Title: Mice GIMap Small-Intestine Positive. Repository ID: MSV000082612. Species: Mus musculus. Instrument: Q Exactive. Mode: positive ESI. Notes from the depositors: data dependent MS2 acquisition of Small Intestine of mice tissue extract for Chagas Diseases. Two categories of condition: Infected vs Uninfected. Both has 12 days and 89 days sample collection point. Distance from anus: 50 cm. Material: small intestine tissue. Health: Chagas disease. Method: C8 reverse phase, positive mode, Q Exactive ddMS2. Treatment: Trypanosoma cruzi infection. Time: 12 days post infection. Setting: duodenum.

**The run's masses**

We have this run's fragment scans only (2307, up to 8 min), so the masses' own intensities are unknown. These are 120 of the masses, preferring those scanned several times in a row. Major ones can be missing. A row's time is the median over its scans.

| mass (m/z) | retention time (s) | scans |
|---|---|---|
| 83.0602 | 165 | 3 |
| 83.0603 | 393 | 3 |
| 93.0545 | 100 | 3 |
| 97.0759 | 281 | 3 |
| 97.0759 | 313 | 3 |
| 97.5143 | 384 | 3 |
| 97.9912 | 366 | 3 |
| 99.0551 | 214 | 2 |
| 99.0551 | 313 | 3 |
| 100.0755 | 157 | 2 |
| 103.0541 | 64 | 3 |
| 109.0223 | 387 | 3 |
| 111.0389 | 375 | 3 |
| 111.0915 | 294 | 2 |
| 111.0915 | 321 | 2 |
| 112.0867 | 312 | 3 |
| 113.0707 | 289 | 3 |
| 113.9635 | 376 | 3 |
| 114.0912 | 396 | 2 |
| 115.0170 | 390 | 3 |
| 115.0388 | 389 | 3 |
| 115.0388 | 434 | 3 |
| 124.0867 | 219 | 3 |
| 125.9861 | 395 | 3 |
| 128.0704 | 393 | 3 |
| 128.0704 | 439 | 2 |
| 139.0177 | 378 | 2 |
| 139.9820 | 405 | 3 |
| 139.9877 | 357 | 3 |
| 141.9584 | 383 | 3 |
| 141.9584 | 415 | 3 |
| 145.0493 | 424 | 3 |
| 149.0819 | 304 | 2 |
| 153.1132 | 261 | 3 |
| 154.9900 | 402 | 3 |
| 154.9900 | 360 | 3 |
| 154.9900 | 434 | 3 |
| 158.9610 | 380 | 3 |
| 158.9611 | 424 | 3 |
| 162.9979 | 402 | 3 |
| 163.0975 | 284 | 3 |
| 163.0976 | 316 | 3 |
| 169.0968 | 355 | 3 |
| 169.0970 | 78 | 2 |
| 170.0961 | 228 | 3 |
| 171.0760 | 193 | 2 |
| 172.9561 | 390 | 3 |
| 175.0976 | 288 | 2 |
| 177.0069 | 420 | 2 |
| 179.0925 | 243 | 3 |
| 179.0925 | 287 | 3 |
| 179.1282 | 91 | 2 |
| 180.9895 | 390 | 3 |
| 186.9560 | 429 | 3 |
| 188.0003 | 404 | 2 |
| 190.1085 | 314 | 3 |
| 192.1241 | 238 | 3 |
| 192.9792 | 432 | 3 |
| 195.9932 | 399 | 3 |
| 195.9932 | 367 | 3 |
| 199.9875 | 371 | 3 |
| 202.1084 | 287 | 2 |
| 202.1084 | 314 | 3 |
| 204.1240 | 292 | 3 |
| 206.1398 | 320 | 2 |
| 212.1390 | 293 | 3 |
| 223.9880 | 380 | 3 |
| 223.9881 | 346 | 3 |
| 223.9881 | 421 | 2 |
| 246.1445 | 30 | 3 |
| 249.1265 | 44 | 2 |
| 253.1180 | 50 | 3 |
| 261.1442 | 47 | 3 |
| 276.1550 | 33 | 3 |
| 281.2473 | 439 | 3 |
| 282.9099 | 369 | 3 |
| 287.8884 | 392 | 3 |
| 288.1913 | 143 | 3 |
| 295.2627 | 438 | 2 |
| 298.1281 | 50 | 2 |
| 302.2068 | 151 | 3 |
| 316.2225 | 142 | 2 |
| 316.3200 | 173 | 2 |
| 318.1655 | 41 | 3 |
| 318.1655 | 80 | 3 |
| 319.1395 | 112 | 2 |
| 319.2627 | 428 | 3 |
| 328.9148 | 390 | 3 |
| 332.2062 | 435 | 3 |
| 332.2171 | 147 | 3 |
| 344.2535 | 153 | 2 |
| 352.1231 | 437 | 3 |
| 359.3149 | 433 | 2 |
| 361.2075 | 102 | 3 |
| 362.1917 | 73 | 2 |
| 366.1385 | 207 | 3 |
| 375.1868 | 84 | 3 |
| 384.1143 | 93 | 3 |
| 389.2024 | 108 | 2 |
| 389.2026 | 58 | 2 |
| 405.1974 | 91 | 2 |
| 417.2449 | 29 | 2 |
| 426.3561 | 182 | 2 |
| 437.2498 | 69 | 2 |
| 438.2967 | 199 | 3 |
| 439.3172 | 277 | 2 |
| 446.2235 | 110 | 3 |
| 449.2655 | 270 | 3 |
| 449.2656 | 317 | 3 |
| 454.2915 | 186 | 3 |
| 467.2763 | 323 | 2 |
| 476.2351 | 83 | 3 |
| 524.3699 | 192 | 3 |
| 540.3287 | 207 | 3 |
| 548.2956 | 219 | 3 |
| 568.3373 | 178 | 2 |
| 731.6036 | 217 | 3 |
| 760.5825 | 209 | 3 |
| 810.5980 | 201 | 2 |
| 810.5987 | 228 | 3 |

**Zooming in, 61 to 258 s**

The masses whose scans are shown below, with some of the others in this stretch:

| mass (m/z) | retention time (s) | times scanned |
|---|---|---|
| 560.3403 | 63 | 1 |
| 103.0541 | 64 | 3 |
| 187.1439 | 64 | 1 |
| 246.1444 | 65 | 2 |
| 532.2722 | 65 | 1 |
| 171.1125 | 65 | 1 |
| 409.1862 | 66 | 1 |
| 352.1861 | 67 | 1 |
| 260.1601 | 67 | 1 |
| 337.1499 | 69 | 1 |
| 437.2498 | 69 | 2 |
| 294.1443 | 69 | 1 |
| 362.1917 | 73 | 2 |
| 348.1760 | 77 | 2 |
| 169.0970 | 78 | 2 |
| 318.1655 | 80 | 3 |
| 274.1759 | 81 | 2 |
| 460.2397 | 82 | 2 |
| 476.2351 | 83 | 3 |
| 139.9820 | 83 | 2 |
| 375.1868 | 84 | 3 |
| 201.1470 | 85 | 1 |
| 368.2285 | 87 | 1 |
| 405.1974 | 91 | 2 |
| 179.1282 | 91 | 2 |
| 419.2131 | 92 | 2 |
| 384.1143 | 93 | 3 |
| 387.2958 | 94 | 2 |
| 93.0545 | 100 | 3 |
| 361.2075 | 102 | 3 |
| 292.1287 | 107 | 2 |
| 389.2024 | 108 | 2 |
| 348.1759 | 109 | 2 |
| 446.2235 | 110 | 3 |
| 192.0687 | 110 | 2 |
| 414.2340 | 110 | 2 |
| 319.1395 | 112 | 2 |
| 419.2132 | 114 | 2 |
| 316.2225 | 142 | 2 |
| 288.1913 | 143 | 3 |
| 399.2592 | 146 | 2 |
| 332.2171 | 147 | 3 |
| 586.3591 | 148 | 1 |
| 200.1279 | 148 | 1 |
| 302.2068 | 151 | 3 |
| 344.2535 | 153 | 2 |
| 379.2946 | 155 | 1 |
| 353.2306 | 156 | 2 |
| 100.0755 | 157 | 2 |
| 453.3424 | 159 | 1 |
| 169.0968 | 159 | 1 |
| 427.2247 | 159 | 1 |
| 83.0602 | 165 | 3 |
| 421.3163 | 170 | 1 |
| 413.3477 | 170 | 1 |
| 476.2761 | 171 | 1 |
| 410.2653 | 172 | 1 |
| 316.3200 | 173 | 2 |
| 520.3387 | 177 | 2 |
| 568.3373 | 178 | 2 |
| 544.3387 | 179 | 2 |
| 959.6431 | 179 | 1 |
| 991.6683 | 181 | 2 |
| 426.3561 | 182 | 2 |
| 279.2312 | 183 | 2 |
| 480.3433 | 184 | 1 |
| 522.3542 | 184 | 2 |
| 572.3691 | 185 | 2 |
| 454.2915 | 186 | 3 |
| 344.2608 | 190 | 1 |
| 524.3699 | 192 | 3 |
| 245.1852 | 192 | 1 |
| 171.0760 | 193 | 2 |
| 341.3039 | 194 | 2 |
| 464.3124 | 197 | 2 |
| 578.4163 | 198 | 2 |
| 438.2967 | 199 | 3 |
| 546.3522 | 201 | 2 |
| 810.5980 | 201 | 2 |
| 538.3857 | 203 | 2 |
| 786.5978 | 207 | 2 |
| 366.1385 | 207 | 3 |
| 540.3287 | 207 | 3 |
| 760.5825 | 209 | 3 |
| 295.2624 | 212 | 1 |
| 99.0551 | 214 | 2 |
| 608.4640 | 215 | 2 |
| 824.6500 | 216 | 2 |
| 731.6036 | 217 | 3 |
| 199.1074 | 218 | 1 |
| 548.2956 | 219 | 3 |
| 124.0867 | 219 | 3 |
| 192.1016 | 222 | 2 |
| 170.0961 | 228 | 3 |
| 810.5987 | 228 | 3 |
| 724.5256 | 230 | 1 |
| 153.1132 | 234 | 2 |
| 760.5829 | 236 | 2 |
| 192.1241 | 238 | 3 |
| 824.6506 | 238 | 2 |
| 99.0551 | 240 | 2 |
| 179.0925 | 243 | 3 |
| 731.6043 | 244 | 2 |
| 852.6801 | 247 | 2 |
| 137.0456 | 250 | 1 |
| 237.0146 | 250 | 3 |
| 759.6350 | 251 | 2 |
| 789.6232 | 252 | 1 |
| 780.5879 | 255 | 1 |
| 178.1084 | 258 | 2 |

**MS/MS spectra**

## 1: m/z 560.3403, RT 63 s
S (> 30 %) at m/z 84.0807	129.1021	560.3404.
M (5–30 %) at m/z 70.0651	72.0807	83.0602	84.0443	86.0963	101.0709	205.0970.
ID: Composition C24H46N7O8+; not identified further. Class: Carboxylic acids and derivatives.
Peak formulas, by exact mass: m/z 70.0651 C4H8N+; m/z 72.0807 C4H10N+; m/z 83.0602 C4H7N2+; m/z 84.0443 C4H6NO+; m/z 84.0807 C5H10N+; m/z 86.0963 C5H12N+; m/z 101.0709 C4H9N2O+; m/z 129.1021 C6H13N2O+; m/z 205.0970 C11H13N2O2+; m/z 560.3404 precursor

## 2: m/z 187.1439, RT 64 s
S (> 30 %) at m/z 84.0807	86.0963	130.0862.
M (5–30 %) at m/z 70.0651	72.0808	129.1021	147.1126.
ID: Composition C9H19N2O2+; not identified further. Class: Carboxylic acids and derivatives.
Peak formulas, by exact mass: m/z 70.0651 C4H8N+; m/z 72.0808 C4H10N+; m/z 84.0807 C5H10N+; m/z 86.0963 C5H12N+; m/z 129.1021 C6H13N2O+ (C3H6O lost); m/z 130.0862 C6H12NO2+ (C3H7N lost); m/z 147.1126 C6H15N2O2+ (C3H4 lost)

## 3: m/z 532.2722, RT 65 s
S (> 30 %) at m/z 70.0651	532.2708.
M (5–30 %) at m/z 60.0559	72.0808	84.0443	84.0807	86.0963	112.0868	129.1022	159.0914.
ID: Ion C21H38N7O9+; neutral C21H37N7O9, RDBE 7; structure open.
Peak formulas, by exact mass: m/z 70.0651 C4H8N+; m/z 72.0808 C4H10N+; m/z 84.0443 C4H6NO+; m/z 84.0807 C5H10N+; m/z 86.0963 C5H12N+; m/z 112.0868 C5H10N3+; m/z 129.1022 C6H13N2O+; m/z 159.0914 C10H11N2+; m/z 532.2708 precursor

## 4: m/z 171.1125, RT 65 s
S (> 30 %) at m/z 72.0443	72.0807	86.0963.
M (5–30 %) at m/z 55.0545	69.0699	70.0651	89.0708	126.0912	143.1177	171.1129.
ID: Composition C8H15N2O2+; not identified further.
Peak formulas, by exact mass: m/z 55.0545 C4H7+; m/z 69.0699 C5H9+; m/z 70.0651 C4H8N+; m/z 72.0443 C3H6NO+ (C5H9NO lost); m/z 72.0807 C4H10N+ (C4H5NO2 lost); m/z 86.0963 C5H12N+ (C3H3NO2 lost); m/z 89.0708 C3H9N2O+ (C5H6O lost); m/z 126.0912 C7H12NO+ (CH3NO lost); m/z 143.1177 C7H15N2O+ (CO lost); m/z 171.1129 precursor

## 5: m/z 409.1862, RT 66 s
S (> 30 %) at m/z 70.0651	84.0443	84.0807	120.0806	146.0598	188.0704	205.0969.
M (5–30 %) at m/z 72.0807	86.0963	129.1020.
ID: Composition C22H25N4O4+; not identified further.
Ranked candidates for C22H24N4O4 [M+H]+: NCC(=O)NC(Cc1ccccc1)C(=O)NC(Cc1c[nH]c2ccccc12)C(=O)O (0.18); NC(Cc1ccccc1)C(=O)NCC(=O)NC(Cc1c[nH]c2ccccc12)C(=O)O (0.09); something else (0.73)
Peak formulas, by exact mass: m/z 70.0651 C4H8N+; m/z 72.0807 C4H10N+; m/z 84.0443 C4H6NO+; m/z 84.0807 C5H10N+; m/z 86.0963 C5H12N+; m/z 120.0806 C8H10N+; m/z 129.1020 C6H13N2O+; m/z 146.0598 C9H8NO+; m/z 188.0704 C11H10NO2+; m/z 205.0969 C11H13N2O2+

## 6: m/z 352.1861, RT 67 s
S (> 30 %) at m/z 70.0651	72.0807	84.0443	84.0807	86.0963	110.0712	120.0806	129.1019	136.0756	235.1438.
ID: C17H26N3O5+; most likely C17H25N3O5 as [M+H]+. No structure assigned.
Peak formulas, by exact mass: m/z 70.0651 C4H8N+; m/z 72.0807 C4H10N+; m/z 84.0443 C4H6NO+; m/z 84.0807 C5H10N+; m/z 86.0963 C5H12N+; m/z 110.0712 C5H8N3+; m/z 120.0806 C8H10N+; m/z 129.1019 C6H13N2O+; m/z 136.0756 C8H10NO+; m/z 235.1438 C13H19N2O2+

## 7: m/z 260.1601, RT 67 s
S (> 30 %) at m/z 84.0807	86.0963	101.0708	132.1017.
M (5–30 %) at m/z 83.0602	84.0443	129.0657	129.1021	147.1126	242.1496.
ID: C11H22N3O4+; most likely C11H21N3O4 as [M+H]+. No structure assigned. Class: Carboxylic acids and derivatives.
Peak formulas, by exact mass: m/z 83.0602 C4H7N2+; m/z 84.0443 C4H6NO+; m/z 84.0807 C5H10N+; m/z 86.0963 C5H12N+; m/z 101.0708 C4H9N2O+; m/z 129.0657 C5H9N2O2+; m/z 129.1021 C6H13N2O+; m/z 132.1017 C6H14NO2+; m/z 147.1126 C6H15N2O2+; m/z 242.1496 C11H20N3O3+ (H2O lost)

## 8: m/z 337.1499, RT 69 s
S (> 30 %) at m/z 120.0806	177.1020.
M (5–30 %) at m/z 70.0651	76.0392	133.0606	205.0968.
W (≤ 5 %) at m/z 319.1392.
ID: [M+H]+ of C15H20N4O5; a weak lead is NCC(=O)NC(Cc1ccccc1)C(=O)NCC(=O)NCC(=O)O or something close to it. Class: Polypeptides.
Peak formulas, by exact mass: m/z 70.0651 C4H8N+; m/z 76.0392 C2H6NO2+; m/z 120.0806 C8H10N+; m/z 133.0606 C4H9N2O3+; m/z 177.1020 C10H13N2O+; m/z 205.0968 C11H13N2O2+; m/z 319.1392 C15H19N4O4+ (H2O lost)

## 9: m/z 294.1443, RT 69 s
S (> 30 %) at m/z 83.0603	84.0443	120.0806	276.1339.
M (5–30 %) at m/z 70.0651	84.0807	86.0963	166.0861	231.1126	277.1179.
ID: [M+H]+ of C14H19N3O4; a weak lead is Gln-Phe, NC(=O)CCC(N)C(=O)NC(Cc1ccccc1)C(=O)O or something close to it. Class: Carboxylic acids and derivatives.
Peak formulas, by exact mass: m/z 70.0651 C4H8N+; m/z 83.0603 C4H7N2+; m/z 84.0443 C4H6NO+; m/z 84.0807 C5H10N+; m/z 86.0963 C5H12N+; m/z 120.0806 C8H10N+; m/z 166.0861 C9H12NO2+; m/z 231.1126 C13H15N2O2+ (CH5NO2 lost); m/z 276.1339 C14H18N3O3+ (H2O lost); m/z 277.1179 C14H17N2O4+ (NH3 lost)

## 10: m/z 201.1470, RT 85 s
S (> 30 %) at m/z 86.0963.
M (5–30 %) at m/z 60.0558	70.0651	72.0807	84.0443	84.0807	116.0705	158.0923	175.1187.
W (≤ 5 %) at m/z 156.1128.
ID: Small ions: 158.0923 C6H12N3O2+. No confident formula. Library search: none.

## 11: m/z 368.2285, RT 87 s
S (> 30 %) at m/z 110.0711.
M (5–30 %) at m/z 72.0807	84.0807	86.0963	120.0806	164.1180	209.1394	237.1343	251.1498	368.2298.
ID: C17H30N5O4+; most likely C17H29N5O4 as [M+H]+. No structure assigned.
Ranked candidates for C17H29N5O4 [M+H]+: CC(C)CC(NC(=O)C(NC(=O)C(N)Cc1cnc[nH]1)C(C)C)C(=O)O (0.12); CCC(C)C(NC(=O)C(NC(=O)C(N)Cc1cnc[nH]1)C(C)C)C(=O)O (0.09); something else (0.79)
Peak formulas, by exact mass: m/z 72.0807 C4H10N+; m/z 84.0807 C5H10N+; m/z 86.0963 C5H12N+; m/z 110.0711 C5H8N3+; m/z 120.0806 C8H10N+; m/z 164.1180 C9H14N3+; m/z 209.1394 C10H17N4O+; m/z 237.1343 C11H17N4O2+; m/z 251.1498 C12H19N4O2+; m/z 368.2298 precursor

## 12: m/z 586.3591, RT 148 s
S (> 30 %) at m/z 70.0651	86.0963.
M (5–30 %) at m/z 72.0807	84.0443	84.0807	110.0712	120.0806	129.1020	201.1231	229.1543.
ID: C31H48N5O6+; most likely C31H47N5O6 as [M+H]+. No structure assigned.
Peak formulas, by exact mass: m/z 70.0651 C4H8N+; m/z 72.0807 C4H10N+; m/z 84.0443 C4H6NO+; m/z 84.0807 C5H10N+; m/z 86.0963 C5H12N+; m/z 110.0712 C5H8N3+; m/z 120.0806 C8H10N+; m/z 129.1020 C6H13N2O+; m/z 201.1231 C9H17N2O3+; m/z 229.1543 C11H21N2O3+

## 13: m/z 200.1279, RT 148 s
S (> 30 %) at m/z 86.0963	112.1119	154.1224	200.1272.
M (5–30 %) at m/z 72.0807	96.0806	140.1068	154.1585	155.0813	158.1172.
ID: C10H18NO3+; most likely C10H17NO3 as [M+H]+. No structure assigned. Class: Carboxylic acids and derivatives.
Ranked candidates for C10H17NO3 [M+H]+: 3-methyl-2-[[(Z)-4-oxopent-2-en-2-yl]amino]butanoic acid, CC(=O)C=C(C)NC(C(=O)O)C(C)C (0.45); something else (0.55)
Peak formulas, by exact mass: m/z 72.0807 C4H10N+; m/z 86.0963 C5H12N+; m/z 96.0806 C6H10N+; m/z 112.1119 C7H14N+ (C3H4O3 lost); m/z 140.1068 C8H14NO+ (C2H4O2 lost); m/z 154.1224 C9H16NO+ (CH2O2 lost); m/z 158.1172 C8H16NO2+ (C2H2O lost); m/z 200.1272 precursor

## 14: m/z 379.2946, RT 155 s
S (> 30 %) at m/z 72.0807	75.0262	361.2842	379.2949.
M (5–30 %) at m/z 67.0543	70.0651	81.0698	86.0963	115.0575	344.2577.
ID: C22H39N2O3+; most likely C22H38N2O3 as [M+H]+. No structure assigned.
Peak formulas, by exact mass: m/z 67.0543 C5H7+; m/z 70.0651 C4H8N+; m/z 72.0807 C4H10N+; m/z 81.0698 C6H9+; m/z 86.0963 C5H12N+; m/z 344.2577 C22H34NO2+ (H2O + NH3 lost); m/z 361.2842 C22H37N2O2+ (H2O lost); m/z 379.2949 precursor

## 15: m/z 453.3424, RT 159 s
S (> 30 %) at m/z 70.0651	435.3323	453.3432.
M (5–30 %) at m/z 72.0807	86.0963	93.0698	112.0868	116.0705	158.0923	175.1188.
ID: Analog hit: FA 18:3 amide of arginine | [M+H]+ | delta +18.0106 | +H2O. (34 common, 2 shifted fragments) That gives C24H45N4O4+. Probably water added: a hydrated form, or a less dehydrated ion of the same compound; the site is not known. Treat the relationship as a lead only.
Peak formulas, by exact mass: m/z 70.0651 C4H8N+; m/z 72.0807 C4H10N+; m/z 86.0963 C5H12N+; m/z 93.0698 C7H9+; m/z 112.0868 C5H10N3+; m/z 116.0705 C5H10NO2+; m/z 158.0923 C6H12N3O2+; m/z 175.1188 C6H15N4O2+; m/z 435.3323 C24H43N4O3+ (H2O lost); m/z 453.3432 precursor

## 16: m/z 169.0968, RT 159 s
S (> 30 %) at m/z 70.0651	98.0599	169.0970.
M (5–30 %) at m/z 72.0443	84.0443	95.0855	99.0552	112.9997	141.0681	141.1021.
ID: [M+H]+ of C8H12N2O2; best candidate, uncertain: Cyclo(-Ala-Pro), CC1N=C(O)C2CCCN2C1=O.
Ranked candidates for C8H12N2O2 [M+H]+: Cyclo(-Ala-Pro), CC1N=C(O)C2CCCN2C1=O (0.63); 3-methyl-6-prop-2-enylpiperazine-2,5-dione, C=CCC1NC(=O)C(C)NC1=O (0.03); something else (0.34)
Peak formulas, by exact mass: m/z 70.0651 C4H8N+ (C4H5NO2 lost); m/z 72.0443 C3H6NO+ (C5H7NO lost); m/z 84.0443 C4H6NO+ (C4H7NO lost); m/z 95.0855 C7H11+ (CH2N2O2 lost); m/z 98.0599 C5H8NO+ (C3H5NO lost); m/z 99.0552 C4H7N2O+ (C4H6O lost); m/z 141.1021 C7H13N2O+ (CO lost); m/z 169.0970 precursor

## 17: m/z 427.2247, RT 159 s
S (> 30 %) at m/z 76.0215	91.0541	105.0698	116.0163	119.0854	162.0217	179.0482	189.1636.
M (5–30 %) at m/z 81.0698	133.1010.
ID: Candidate ion formulas, none certain: C21H35N2O5S+ 0.51. Top candidate: [M+H]+ of C21H34N2O5S. Assuming C21H35N2O5S+: assigned product ions: 189.1636 C14H21+, 162.0217 C5H8NO3S+, 133.1010 C10H13+, 119.0854 C9H11+, 116.0163 C4H6NOS+, 105.0698 C8H9+, 91.0541 C7H7+, 81.0698 C6H9+, 76.0215 C2H6NS+. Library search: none.

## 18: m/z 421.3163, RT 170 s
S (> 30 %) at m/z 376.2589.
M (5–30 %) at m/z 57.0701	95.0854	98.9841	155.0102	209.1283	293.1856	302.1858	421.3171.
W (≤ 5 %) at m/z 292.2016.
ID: Mass differences fit C2H7N to 376.2589. Small ions: 95.0854 C7H11+, 57.0701 C4H9+. Candidate ion formulas, none certain: C23H41N4O3+ 0.12. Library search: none.

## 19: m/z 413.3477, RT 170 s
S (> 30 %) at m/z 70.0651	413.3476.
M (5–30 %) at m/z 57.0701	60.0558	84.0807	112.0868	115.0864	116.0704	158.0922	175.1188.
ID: [M+H]+, C22H44N4O3, C(CCN=C(N)N)C(NC(=O)CCCCCCCCCCCCCCC)C(=O)O, C16:0 N-Acyl Arginine [level 2] Branching and double-bond position are not determined by this spectrum.
Peak formulas, by exact mass: m/z 57.0701 C4H9+; m/z 70.0651 C4H8N+; m/z 112.0868 C5H10N3+; m/z 115.0864 C5H11N2O+; m/z 116.0704 C5H10NO2+; m/z 158.0922 C6H12N3O2+; m/z 175.1188 C6H15N4O2+; m/z 413.3476 precursor

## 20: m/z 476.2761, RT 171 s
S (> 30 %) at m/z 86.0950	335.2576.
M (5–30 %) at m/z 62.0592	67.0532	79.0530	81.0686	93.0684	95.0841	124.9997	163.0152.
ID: Composition C23H43NO7P+; not identified further. This scan alone may not settle the call.

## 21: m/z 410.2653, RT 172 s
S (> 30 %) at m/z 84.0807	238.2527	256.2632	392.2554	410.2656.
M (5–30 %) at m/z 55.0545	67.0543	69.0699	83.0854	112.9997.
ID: Probably LPE O-14:1, C19H40NO6P, as [M+H]+.
Peak formulas, by exact mass: m/z 55.0545 C4H7+; m/z 67.0543 C5H7+; m/z 69.0699 C5H9+; m/z 83.0854 C6H11+; m/z 84.0807 C5H10N+; m/z 112.9997 CH6O4P+; m/z 238.2527 C16H32N+; m/z 256.2632 C16H34NO+; m/z 392.2554 C19H39NO5P+ (H2O lost); m/z 410.2656 precursor

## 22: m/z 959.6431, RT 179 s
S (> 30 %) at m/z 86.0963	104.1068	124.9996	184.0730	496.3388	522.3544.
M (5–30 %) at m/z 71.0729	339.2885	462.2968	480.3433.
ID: Small ions: 104.1068 C5H14NO+, 86.0963 C5H12N+. No confident formula. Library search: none.

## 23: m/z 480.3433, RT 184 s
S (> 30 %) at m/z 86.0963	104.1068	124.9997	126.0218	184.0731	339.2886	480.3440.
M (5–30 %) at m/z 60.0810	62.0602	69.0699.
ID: Probably LPC O-16:1, C24H50NO6P, as [M+H]+.
Peak formulas, by exact mass: m/z 60.0810 C3H10N+; m/z 62.0602 C2H8NO+; m/z 69.0699 C5H9+; m/z 86.0963 C5H12N+; m/z 104.1068 C5H14NO+; m/z 124.9997 C2H6O4P+; m/z 184.0731 C5H15NO4P+; m/z 339.2886 C21H39O3+; m/z 480.3440 precursor

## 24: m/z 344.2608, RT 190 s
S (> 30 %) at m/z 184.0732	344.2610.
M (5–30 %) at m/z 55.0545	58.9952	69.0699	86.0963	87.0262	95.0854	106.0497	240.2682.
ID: Small ions: 106.0497 C3H8NO3+, 95.0854 C7H11+, 86.0963 C5H12N+, 69.0699 C5H9+, 55.0545 C4H7+. No confident formula. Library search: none.

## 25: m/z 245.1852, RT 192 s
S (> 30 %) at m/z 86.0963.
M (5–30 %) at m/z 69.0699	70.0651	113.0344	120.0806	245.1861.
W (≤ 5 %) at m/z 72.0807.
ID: [M+H]+ of C12H24N2O3; probably H-Leu-Ile-OH, CCC(C)C(NC(=O)C(N)CC(C)C)C(=O)O or a near isomer. Class: Carboxylic acids and derivatives.
Ranked candidates for C12H24N2O3 [M+H]+: H-Leu-Ile-OH, CCC(C)C(NC(=O)C(N)CC(C)C)C(=O)O (0.10); Leucylleucine, CC(C)CC(N)C(=O)NC(CC(C)C)C(=O)O (0.05); H-Ile-Leu-OH, CCC(C)C(N)C(=O)NC(CC(C)C)C(=O)O (0.05); Isoleucylisoleucine, CCC(C)C(N)C(=O)NC(C(=O)O)C(C)CC (0.04); something else (0.76)
Peak formulas, by exact mass: m/z 69.0699 C5H9+; m/z 70.0651 C4H8N+; m/z 72.0807 C4H10N+; m/z 86.0963 C5H12N+; m/z 113.0344 C4H5N2O2+; m/z 120.0806 C8H10N+; m/z 245.1861 precursor

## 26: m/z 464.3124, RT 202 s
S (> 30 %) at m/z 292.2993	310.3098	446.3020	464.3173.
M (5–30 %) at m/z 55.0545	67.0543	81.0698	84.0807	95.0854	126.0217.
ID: [M+H]+ of C23H46NO6P. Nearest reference: LPE O-18:2; the fit is partial. Compound class: ether lysophosphatidylethanolamine.
Peak formulas, by exact mass: m/z 81.0698 C6H9+; m/z 84.0807 C5H10N+; m/z 95.0854 C7H11+; m/z 292.2993 C20H38N+; m/z 310.3098 C20H40NO+; m/z 446.3020 C23H45NO5P+ (H2O lost); m/z 464.3173 precursor

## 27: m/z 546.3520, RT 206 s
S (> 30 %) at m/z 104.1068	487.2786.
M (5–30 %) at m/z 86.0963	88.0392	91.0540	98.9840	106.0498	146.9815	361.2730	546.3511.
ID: Level 3: C26H54NO7P | [M+Na]+ | LPC 18:0 or isomer. Belongs to lysophosphatidylcholine.
Peak formulas, by exact mass: m/z 86.0963 C5H12N+; m/z 104.1068 C5H14NO+; m/z 146.9815 C2H5NaO4P+; m/z 487.2786 C23H45NaO7P+ (C3H9N lost); m/z 546.3511 precursor

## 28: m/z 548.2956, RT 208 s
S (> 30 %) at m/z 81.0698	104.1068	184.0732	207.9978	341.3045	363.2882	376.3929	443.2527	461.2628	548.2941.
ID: Probably LPS 18:0, C24H48NO9P, as [M+Na]+.
Peak formulas, by exact mass: m/z 81.0698 C6H9+; m/z 104.1068 C5H14NO+; m/z 207.9978 C3H8NNaO6P+; m/z 341.3045 C21H41O3+; m/z 363.2882 C23H39O3+; m/z 443.2527 C21H41NaO6P+; m/z 461.2628 C21H43NaO7P+ (C3H5NO2 lost); m/z 548.2941 precursor

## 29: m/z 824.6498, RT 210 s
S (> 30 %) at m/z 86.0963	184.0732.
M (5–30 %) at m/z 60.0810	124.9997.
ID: ether phosphatidylcholine; PC O-40:4; C48H90NO7P; [M+H]+.
Peak formulas, by exact mass: m/z 60.0810 C3H10N+; m/z 86.0963 C5H12N+; m/z 124.9997 C2H6O4P+; m/z 184.0732 C5H15NO4P+

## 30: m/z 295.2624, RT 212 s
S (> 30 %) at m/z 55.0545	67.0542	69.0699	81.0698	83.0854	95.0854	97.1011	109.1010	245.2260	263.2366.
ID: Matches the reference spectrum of FA 18:1;O methyl ester: C19H36O3, ion [M+H-H2O]+.
Peak formulas, by exact mass: m/z 55.0545 C4H7+; m/z 67.0542 C5H7+; m/z 69.0699 C5H9+; m/z 81.0698 C6H9+; m/z 83.0854 C6H11+; m/z 95.0854 C7H11+; m/z 97.1011 C7H13+; m/z 109.1010 C8H13+; m/z 245.2260 C18H29+; m/z 263.2366 C18H31O+ (CH4O lost)

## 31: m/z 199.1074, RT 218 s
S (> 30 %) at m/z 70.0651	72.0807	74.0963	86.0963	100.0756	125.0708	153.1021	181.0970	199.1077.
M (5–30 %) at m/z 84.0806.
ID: Composition C9H15N2O3+; not identified further.
Peak formulas, by exact mass: m/z 70.0651 C4H8N+; m/z 72.0807 C4H10N+; m/z 74.0963 C4H12N+; m/z 84.0806 C5H10N+; m/z 86.0963 C5H12N+; m/z 100.0756 C5H10NO+ (C4H5NO2 lost); m/z 125.0708 C6H9N2O+ (C3H6O2 lost); m/z 153.1021 C8H13N2O+ (CH2O2 lost); m/z 181.0970 C9H13N2O2+ (H2O lost); m/z 199.1077 precursor

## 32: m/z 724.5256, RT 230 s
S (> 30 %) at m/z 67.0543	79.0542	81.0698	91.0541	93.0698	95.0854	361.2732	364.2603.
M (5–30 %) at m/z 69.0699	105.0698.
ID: Composition C41H75NO7P+; not identified further. Class: Glycerophospholipids.
Peak formulas, by exact mass: m/z 67.0543 C5H7+; m/z 69.0699 C5H9+; m/z 79.0542 C6H7+; m/z 81.0698 C6H9+; m/z 91.0541 C7H7+; m/z 93.0698 C7H9+; m/z 95.0854 C7H11+; m/z 105.0698 C8H9+; m/z 361.2732 C23H37O3+; m/z 364.2603 C18H39NO4P+

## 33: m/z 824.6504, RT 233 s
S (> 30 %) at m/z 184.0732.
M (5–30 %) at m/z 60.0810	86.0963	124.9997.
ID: ether phosphatidylcholine; PC O-40:4; C48H90NO7P; [M+H]+.
Peak formulas, by exact mass: m/z 60.0810 C3H10N+; m/z 86.0963 C5H12N+; m/z 124.9997 C2H6O4P+; m/z 184.0732 C5H15NO4P+

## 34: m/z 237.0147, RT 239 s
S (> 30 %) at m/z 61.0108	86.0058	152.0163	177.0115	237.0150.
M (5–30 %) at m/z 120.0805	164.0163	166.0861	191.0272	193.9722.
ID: C10H9N2OS2+; most likely C10H8N2OS2 as [M+H]+. No structure assigned. Class: Benzothiazoles.
Ranked candidates for C10H8N2OS2 [M+H]+: 2-(4,5-dihydro-1,3-thiazol-2-yl)-1,3-benzothiazol-6-ol, Oc1ccc2nc(C3=NCCS3)sc2c1 (0.52); 2-(4,5-dihydro-1,3-thiazol-2-yl)-1,2-benzothiazol-3-one, O=c1c2ccccc2sn1C1=NCCS1 (0.04); 2-(4,5-dihydro-1,3-thiazol-2-yl)-1,3-benzothiazol-4-ol, Oc1cccc2sc(C3=NCCS3)nc12 (0.04); something else (0.40)
Peak formulas, by exact mass: m/z 61.0108 C2H5S+; m/z 86.0058 C3H4NS+; m/z 152.0163 C7H6NOS+ (C3H3NS lost); m/z 164.0163 C8H6NOS+ (C2H3NS lost); m/z 177.0115 C8H5N2OS+ (C2H4S lost); m/z 191.0272 C9H7N2OS+ (CH2S lost); m/z 237.0150 precursor

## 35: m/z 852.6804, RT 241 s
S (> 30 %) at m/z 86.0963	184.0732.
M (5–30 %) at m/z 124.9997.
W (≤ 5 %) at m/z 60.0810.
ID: Lipid: PC O-42:4 (C50H94NO7P, [M+H]+).
Peak formulas, by exact mass: m/z 60.0810 C3H10N+; m/z 86.0963 C5H12N+; m/z 124.9997 C2H6O4P+; m/z 184.0732 C5H15NO4P+

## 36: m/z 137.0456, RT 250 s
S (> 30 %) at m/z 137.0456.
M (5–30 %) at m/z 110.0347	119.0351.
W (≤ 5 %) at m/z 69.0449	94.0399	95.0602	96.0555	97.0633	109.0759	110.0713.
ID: C5H5N4O+; most likely C5H4N4O as [M+H]+. No structure assigned.
Ranked candidates for C5H4N4O [M+H]+: Hypoxanthine, Oc1ncnc2nc[nH]c12 (0.23); Allopurinol, Oc1ncnc2n[nH]cc12 (0.09); 3-hydroxyimidazo[4,5-b]pyrazine, On1cnc2nccnc21 (0.03); something else (0.65)
Peak formulas, by exact mass: m/z 69.0449 C3H5N2+ (C2N2O lost); m/z 94.0399 C4H4N3+ (HNCO lost); m/z 110.0347 C4H4N3O+ (HCN lost); m/z 119.0351 C5H3N4+ (H2O lost); m/z 137.0456 precursor

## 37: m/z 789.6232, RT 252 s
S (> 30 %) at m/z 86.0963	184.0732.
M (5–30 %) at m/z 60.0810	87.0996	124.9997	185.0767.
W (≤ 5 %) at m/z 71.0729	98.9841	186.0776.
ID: Small ions: 86.0963 C5H12N+, 60.0810 C3H10N+. No confident formula. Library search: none.

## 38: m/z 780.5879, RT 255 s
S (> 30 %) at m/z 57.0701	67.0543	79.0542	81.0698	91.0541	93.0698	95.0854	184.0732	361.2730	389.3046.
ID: Composition C45H83NO7P+; not identified further. Class: Glycerophospholipids.
Peak formulas, by exact mass: m/z 57.0701 C4H9+; m/z 67.0543 C5H7+; m/z 79.0542 C6H7+; m/z 81.0698 C6H9+; m/z 91.0541 C7H7+; m/z 93.0698 C7H9+; m/z 95.0854 C7H11+; m/z 184.0732 C5H15NO4P+; m/z 361.2730 C23H37O3+; m/z 389.3046 C25H41O3+

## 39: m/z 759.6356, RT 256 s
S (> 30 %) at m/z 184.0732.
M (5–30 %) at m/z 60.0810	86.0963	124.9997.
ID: sphingomyelin; SM 38:1;O2; C43H87N2O6P; [M+H]+.
Peak formulas, by exact mass: m/z 60.0810 C3H10N+; m/z 86.0963 C5H12N+; m/z 124.9997 C2H6O4P+; m/z 184.0732 C5H15NO4P+

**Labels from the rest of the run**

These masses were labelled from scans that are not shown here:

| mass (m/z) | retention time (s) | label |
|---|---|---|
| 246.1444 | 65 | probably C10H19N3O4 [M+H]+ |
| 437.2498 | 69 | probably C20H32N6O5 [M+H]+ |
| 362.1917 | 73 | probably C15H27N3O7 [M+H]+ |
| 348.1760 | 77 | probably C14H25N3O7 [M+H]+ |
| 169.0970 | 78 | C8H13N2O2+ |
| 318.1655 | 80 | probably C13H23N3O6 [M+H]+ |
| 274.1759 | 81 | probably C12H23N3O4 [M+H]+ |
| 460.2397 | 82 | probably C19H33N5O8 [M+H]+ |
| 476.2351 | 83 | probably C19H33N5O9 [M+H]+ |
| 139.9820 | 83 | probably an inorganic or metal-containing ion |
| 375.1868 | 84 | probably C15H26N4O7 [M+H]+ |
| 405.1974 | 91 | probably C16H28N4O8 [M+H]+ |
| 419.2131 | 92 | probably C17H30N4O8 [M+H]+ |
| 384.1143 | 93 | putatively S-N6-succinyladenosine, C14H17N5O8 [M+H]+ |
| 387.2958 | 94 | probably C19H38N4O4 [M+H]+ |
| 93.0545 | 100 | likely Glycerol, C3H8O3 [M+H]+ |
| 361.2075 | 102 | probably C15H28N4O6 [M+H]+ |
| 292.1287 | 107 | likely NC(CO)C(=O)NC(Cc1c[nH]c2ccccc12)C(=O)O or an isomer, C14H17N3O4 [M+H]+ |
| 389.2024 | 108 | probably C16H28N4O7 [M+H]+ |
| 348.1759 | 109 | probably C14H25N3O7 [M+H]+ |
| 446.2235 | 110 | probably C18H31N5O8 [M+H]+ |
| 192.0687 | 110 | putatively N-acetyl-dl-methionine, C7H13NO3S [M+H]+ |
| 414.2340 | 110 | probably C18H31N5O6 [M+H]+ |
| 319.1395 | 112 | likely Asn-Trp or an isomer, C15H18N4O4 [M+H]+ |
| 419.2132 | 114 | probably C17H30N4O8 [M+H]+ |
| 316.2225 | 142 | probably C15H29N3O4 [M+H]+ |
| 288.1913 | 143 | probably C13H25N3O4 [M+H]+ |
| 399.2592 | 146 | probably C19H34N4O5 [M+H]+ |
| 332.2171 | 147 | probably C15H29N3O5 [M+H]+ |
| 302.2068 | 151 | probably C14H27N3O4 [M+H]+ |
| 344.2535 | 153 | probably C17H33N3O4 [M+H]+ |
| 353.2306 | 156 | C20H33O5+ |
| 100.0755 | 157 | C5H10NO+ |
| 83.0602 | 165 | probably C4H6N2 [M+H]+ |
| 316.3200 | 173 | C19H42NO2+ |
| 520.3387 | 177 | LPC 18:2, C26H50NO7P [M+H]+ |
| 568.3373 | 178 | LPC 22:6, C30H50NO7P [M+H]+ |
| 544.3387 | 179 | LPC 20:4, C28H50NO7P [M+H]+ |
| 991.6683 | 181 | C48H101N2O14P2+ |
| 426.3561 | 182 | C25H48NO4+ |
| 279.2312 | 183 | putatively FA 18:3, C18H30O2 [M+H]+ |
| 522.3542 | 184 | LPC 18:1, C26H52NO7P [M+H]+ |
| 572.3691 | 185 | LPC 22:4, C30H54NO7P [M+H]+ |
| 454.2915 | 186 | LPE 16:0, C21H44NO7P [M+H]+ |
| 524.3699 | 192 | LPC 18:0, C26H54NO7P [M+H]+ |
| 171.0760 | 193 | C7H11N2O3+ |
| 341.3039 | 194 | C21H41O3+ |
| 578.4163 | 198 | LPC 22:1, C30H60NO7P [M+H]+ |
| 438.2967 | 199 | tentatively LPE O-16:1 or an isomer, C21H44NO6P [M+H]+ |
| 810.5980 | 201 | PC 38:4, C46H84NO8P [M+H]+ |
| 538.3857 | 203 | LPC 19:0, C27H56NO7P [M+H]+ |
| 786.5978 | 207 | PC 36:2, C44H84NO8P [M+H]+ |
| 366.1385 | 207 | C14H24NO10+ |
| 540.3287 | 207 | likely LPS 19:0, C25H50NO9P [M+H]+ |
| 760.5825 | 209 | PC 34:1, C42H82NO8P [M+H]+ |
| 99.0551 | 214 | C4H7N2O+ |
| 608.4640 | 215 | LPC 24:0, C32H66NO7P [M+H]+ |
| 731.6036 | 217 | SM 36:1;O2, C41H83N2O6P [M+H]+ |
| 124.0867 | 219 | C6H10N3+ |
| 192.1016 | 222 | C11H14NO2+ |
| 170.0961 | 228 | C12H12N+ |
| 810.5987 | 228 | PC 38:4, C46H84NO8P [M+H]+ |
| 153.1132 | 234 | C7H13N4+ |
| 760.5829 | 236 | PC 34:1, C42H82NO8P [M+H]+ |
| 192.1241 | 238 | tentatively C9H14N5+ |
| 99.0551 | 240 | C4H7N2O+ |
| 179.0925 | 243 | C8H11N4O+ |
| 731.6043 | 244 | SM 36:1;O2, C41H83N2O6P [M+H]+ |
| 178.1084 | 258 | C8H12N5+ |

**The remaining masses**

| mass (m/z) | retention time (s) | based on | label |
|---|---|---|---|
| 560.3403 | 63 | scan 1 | C24H46N7O8+ |
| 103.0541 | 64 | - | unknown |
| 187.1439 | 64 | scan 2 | C9H19N2O2+ |
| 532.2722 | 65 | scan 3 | C21H38N7O9+ |
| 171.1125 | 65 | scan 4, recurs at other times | C8H15N2O2+ (perhaps background, or a peak's tail) |
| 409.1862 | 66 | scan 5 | C22H25N4O4+ |
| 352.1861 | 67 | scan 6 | probably C17H25N3O5 [M+H]+ |
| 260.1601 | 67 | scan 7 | probably C11H21N3O4 [M+H]+ |
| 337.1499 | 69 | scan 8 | tentatively NCC(=O)NC(Cc1ccccc1)C(=O)NCC(=O)NCC(=O)O or an isomer, C15H20N4O5 [M+H]+ |
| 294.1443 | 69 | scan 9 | tentatively Gln-Phe or an isomer, C14H19N3O4 [M+H]+ |
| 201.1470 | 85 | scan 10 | unknown |
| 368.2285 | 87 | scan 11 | probably C17H29N5O4 [M+H]+ |
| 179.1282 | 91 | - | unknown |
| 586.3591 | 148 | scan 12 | probably C31H47N5O6 [M+H]+ |
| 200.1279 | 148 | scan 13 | probably C10H17NO3 [M+H]+ |
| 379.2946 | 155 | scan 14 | probably C22H38N2O3 [M+H]+ |
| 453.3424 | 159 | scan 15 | C24H45N4O4+ |
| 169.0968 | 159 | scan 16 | tentatively Cyclo(-Ala-Pro), C8H12N2O2 [M+H]+ |
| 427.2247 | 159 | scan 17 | unknown |
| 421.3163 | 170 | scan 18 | unknown |
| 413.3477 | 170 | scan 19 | putatively C16:0 N-Acyl Arginine or an isomer, C22H44N4O3 [M+H]+ |
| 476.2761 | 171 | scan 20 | probably C23H43NO7P+ |
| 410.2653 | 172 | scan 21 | likely LPE O-14:1, C19H40NO6P [M+H]+ |
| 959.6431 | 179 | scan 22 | unknown |
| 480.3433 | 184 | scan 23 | likely LPC O-16:1, C24H50NO6P [M+H]+ |
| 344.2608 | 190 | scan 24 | unknown |
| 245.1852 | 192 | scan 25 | likely H-Leu-Ile-OH or an isomer, C12H24N2O3 [M+H]+ |
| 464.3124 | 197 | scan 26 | tentatively LPE O-18:2 or an isomer, C23H46NO6P [M+H]+ |
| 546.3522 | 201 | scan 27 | tentatively LPC 18:0 or an isomer, C26H54NO7P [M+Na]+ |
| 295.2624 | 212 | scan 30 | putatively FA 18:1;O methyl ester, C19H36O3 [M+H-H2O]+ |
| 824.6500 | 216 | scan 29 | PC O-40:4, C48H90NO7P [M+H]+ |
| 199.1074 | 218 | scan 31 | C9H15N2O3+ |
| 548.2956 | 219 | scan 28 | likely LPS 18:0, C24H48NO9P [M+Na]+ |
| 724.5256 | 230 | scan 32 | C41H75NO7P+ |
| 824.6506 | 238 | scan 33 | PC O-40:4, C48H90NO7P [M+H]+ |
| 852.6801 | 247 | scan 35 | PC O-42:4, C50H94NO7P [M+H]+ |
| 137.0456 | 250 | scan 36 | probably C5H4N4O [M+H]+ |
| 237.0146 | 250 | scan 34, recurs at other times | probably C10H8N2OS2 [M+H]+ (perhaps background, or a peak's tail) |
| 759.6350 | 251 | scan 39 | SM 38:1;O2, C43H87N2O6P [M+H]+ |
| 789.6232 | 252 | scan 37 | unknown |
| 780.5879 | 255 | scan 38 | C45H83NO7P+ |